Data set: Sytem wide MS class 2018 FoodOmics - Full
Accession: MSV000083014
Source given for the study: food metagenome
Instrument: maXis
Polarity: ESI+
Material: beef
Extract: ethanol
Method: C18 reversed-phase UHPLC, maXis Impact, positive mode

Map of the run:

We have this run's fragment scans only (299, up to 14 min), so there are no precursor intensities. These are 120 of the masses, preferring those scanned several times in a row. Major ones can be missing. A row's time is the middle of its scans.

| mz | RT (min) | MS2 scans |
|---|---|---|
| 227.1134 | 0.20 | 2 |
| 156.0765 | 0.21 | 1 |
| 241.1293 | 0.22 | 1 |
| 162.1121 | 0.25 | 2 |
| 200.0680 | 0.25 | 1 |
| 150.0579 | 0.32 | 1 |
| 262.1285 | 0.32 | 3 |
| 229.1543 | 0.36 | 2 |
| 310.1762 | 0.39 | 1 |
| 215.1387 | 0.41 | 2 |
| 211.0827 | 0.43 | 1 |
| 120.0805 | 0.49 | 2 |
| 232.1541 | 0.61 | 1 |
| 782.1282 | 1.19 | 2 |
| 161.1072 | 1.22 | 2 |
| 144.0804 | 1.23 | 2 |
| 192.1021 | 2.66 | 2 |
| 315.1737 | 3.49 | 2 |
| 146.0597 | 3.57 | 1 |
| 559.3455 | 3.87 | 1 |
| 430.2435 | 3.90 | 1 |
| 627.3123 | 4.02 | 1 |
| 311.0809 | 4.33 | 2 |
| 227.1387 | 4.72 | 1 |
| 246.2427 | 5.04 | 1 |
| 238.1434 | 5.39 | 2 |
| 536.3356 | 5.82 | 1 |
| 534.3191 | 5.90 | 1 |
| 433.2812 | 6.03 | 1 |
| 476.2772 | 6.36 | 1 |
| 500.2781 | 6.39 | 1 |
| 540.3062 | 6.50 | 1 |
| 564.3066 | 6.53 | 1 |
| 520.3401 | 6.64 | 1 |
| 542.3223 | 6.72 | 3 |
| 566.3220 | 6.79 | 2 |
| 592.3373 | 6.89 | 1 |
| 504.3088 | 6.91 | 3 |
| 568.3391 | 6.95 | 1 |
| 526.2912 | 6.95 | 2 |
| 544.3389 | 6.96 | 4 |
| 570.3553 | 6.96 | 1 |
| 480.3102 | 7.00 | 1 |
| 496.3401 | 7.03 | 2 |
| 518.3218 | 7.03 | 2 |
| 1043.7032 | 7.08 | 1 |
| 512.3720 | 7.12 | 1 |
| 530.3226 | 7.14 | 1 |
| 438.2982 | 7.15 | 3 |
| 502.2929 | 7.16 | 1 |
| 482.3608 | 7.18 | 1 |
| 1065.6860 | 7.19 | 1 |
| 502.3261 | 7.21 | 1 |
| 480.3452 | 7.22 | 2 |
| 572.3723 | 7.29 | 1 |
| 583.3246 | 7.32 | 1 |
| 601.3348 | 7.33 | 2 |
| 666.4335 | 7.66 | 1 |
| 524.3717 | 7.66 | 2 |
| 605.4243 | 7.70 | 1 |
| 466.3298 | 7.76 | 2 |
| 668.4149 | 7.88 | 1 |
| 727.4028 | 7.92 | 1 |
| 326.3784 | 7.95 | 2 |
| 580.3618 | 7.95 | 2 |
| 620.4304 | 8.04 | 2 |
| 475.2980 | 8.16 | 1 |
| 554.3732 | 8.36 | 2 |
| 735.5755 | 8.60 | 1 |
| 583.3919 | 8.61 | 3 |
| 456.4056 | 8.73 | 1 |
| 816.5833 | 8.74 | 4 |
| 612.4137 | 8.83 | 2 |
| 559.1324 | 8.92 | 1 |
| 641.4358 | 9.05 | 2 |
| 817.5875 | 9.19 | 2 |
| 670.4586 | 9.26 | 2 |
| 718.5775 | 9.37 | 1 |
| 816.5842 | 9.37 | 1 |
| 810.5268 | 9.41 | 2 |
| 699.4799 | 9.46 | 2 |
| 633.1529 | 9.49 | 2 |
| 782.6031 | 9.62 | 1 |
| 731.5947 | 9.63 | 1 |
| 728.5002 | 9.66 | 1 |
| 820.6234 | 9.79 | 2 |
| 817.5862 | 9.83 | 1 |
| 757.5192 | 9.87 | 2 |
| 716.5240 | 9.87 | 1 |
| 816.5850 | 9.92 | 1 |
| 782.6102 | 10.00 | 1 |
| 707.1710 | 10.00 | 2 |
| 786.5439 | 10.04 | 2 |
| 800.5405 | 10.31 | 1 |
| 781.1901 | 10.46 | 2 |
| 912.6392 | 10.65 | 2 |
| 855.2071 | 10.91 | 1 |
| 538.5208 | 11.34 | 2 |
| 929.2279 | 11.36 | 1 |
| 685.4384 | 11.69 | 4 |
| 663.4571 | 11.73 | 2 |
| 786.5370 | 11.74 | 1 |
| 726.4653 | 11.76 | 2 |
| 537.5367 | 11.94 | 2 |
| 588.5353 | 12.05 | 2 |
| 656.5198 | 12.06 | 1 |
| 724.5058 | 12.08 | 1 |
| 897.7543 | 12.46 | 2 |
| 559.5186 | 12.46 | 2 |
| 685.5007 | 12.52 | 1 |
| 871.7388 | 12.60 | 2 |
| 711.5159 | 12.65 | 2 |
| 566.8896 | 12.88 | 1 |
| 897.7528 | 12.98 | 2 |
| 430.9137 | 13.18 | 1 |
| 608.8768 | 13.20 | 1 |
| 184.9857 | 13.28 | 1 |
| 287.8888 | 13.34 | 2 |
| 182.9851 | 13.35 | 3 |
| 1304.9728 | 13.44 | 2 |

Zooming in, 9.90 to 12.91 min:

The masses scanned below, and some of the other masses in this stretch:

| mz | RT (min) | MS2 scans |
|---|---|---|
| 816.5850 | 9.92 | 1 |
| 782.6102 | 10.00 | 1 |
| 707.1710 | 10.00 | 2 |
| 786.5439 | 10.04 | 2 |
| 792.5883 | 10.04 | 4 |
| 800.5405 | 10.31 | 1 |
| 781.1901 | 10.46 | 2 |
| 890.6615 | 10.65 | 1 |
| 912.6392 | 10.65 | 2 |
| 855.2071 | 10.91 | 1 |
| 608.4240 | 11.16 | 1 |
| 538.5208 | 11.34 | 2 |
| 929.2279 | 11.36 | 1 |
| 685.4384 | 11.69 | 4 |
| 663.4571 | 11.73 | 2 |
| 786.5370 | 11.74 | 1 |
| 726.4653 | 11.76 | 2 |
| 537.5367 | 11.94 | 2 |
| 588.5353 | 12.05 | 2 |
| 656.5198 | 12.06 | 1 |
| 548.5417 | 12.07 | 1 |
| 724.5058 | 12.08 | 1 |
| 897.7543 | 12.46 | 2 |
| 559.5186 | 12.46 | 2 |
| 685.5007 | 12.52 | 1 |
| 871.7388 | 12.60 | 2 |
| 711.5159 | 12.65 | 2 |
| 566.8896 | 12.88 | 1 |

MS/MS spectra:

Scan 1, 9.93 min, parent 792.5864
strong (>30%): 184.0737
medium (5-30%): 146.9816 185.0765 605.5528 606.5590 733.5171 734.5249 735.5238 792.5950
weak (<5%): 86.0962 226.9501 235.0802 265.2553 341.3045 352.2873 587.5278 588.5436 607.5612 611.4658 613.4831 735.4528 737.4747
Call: A weak lead: PC O-38:6, C46H82NO7P, [M+H]+. This scan alone may not settle the call. Estimated probability 0.59.
Peak assignments:
- 733.5171 C43H74O7P+
- 792.5950 C46H83NO7P+ precursor

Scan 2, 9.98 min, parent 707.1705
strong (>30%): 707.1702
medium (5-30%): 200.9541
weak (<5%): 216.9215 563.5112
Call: Reads as siloxane background ion. This scan alone may not settle the call. Estimated probability 0.93.

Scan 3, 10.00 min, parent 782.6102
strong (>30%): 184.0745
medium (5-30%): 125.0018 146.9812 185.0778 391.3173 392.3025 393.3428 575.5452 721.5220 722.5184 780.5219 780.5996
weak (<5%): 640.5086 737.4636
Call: Ion formula probably C45H85NO7P+.
Peak assignments:
- 391.3173 C25H43O3+
- 640.5086 C37H71NO5P+

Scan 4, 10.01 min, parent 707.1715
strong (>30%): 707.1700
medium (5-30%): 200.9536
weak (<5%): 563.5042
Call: Reads as siloxane background ion. This scan alone may not settle the call. Estimated probability 0.93.

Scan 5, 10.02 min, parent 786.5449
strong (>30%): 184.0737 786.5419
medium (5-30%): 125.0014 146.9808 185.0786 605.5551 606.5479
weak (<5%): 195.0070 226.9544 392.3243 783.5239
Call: Ion formula probably C46H77NO7P+. This scan alone may not settle the call. Estimated probability 0.65.
Peak assignments:
- 605.5551 C42H71NO+•
- 786.5419 C46H77NO7P+ precursor

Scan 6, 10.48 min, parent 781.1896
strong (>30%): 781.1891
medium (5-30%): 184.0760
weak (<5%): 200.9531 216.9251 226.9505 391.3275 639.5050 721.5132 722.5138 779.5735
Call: Reads as siloxane background ion. This scan alone may not settle the call. Estimated probability 0.93.

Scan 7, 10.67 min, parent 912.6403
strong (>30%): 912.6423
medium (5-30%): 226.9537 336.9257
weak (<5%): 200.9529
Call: Ion formula probably C48H91NNaO13+. This scan alone may not settle the call.

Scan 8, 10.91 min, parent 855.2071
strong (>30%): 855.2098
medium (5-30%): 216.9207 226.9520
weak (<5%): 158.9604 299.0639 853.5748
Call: Reads as siloxane background ion. This scan alone may not settle the call. Estimated probability 0.93.

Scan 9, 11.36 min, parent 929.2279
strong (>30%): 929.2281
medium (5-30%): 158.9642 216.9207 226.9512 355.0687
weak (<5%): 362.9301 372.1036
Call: Reads as siloxane background ion. This scan alone may not settle the call. Estimated probability 0.93.

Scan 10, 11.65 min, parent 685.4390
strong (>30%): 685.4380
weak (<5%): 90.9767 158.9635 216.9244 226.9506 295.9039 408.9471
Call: Ion formula probably C42H63NaO4P+. Another ion of the same compound would help confirm this.

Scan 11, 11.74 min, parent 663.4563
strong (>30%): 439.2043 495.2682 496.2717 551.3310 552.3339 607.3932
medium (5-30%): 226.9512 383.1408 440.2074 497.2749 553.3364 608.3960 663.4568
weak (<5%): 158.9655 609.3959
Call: [M+H]+ of C42H63O4P, probably Tris(2,4-di-tert-butylphenyl)phosphate, CC(C)(C)c1ccc(OP(=O)(Oc2ccc(C(C)(C)C)cc2C(C)(C)C)Oc2ccc(C(C)(C)C)cc2C(C)(C)C)c(C(C)(C)C)c1.

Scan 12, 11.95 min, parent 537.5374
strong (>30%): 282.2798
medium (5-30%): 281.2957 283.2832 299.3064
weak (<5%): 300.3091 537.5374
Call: [M+H]+ of C34H68N2O2; a weak lead is N-[2-(hexadecanoylamino)ethyl]hexadecanamide, CCCCCCCCCCCCCCCC(=O)NCCNC(=O)CCCCCCCCCCCCCCC or something close to it. Estimated probability 0.68. Likely class: Fatty Acyls.
Peak assignments:
- 281.2957 C18H37N2+
- 282.2798 C18H36NO+
- 299.3064 C18H39N2O+
- 537.5374 C34H69N2O2+ precursor

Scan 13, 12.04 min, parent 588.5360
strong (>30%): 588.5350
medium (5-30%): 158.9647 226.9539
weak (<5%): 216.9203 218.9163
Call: Reads as inorganic or metal-containing ion. Estimated probability 0.65.

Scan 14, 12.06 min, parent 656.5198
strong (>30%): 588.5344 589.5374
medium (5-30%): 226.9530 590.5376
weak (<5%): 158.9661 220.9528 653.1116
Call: Reads as inorganic or metal-containing ion. Estimated probability 0.80.

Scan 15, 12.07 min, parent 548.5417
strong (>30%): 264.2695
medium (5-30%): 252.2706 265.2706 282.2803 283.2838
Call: Level 3: Cer 18:1;O2/18:0 | C36H71NO3 | [M+H-H2O]+.
Peak assignments:
- 264.2695 C18H34N+

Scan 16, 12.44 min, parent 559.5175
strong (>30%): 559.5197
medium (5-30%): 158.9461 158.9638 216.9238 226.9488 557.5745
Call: Reads as inorganic or metal-containing ion. Estimated probability 0.65.

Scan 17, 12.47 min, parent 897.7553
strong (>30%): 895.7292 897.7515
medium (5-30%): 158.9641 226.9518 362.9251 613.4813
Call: Ion formula probably C55H102NaO7+. This scan alone may not settle the call.

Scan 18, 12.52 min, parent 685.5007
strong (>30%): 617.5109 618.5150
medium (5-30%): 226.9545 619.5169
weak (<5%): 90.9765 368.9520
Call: Candidate ion formulas, none certain: C39H74O5PS+, score 0.11. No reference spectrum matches.

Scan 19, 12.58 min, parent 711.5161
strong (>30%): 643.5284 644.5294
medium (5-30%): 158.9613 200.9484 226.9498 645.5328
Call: Candidate ion formulas, none certain: C36H77N2O7P2+, score 0.09. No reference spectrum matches.

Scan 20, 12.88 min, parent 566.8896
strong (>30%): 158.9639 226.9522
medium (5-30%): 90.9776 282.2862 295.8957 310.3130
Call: Reads as salt cluster ion. Estimated probability 0.80.

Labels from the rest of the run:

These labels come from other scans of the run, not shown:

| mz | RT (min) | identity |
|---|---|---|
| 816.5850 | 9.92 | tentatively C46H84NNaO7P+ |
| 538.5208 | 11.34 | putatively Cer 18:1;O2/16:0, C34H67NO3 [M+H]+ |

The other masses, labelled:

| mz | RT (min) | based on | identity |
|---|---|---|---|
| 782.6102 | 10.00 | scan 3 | tentatively C45H85NO7P+ |
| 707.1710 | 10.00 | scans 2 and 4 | probably a siloxane background ion |
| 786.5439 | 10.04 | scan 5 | tentatively C46H77NO7P+ |
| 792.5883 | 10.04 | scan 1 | tentatively PC O-38:6, C46H82NO7P [M+H]+ |
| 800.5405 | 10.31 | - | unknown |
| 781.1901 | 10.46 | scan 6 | probably a siloxane background ion |
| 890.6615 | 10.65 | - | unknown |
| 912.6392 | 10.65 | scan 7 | tentatively C48H91NNaO13+ |
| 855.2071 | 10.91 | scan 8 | probably a siloxane background ion |
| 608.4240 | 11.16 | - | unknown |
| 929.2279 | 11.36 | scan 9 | probably a siloxane background ion |
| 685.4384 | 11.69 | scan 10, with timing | probably [M+Na]+ of the molecule that gives 663.4571 (likely Tris(2,4-di-tert-butylphenyl)phosphate), usually a lab contaminant |
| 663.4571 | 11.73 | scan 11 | likely Tris(2,4-di-tert-butylphenyl)phosphate, C42H63O4P [M+H]+, usually a lab contaminant |
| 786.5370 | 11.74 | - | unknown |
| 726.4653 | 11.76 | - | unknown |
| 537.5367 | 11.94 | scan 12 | tentatively N-[2-(hexadecanoylamino)ethyl]hexadecanamide or an isomer, C34H68N2O2 [M+H]+, usually a lab contaminant |
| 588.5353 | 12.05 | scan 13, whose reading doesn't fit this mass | unknown |
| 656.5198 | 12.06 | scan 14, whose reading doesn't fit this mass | unknown |
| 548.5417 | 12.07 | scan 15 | Cer 18:1;O2/18:0, C36H71NO3 [M+H-H2O]+ |
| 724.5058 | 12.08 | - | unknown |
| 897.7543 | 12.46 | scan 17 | tentatively C55H102NaO7+ |
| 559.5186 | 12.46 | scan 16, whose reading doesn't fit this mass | unknown |
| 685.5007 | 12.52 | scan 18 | unknown |
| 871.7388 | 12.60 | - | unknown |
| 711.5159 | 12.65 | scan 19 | unknown |
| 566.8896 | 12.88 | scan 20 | probably a salt cluster ion |

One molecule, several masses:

- At 11.73 min, 2 masses probably come from one molecule, likely Tris(2,4-di-tert-butylphenyl)phosphate (C42H63O4P), usually a lab contaminant: 663.4571 [M+H]+ and 685.4384 [M+Na]+.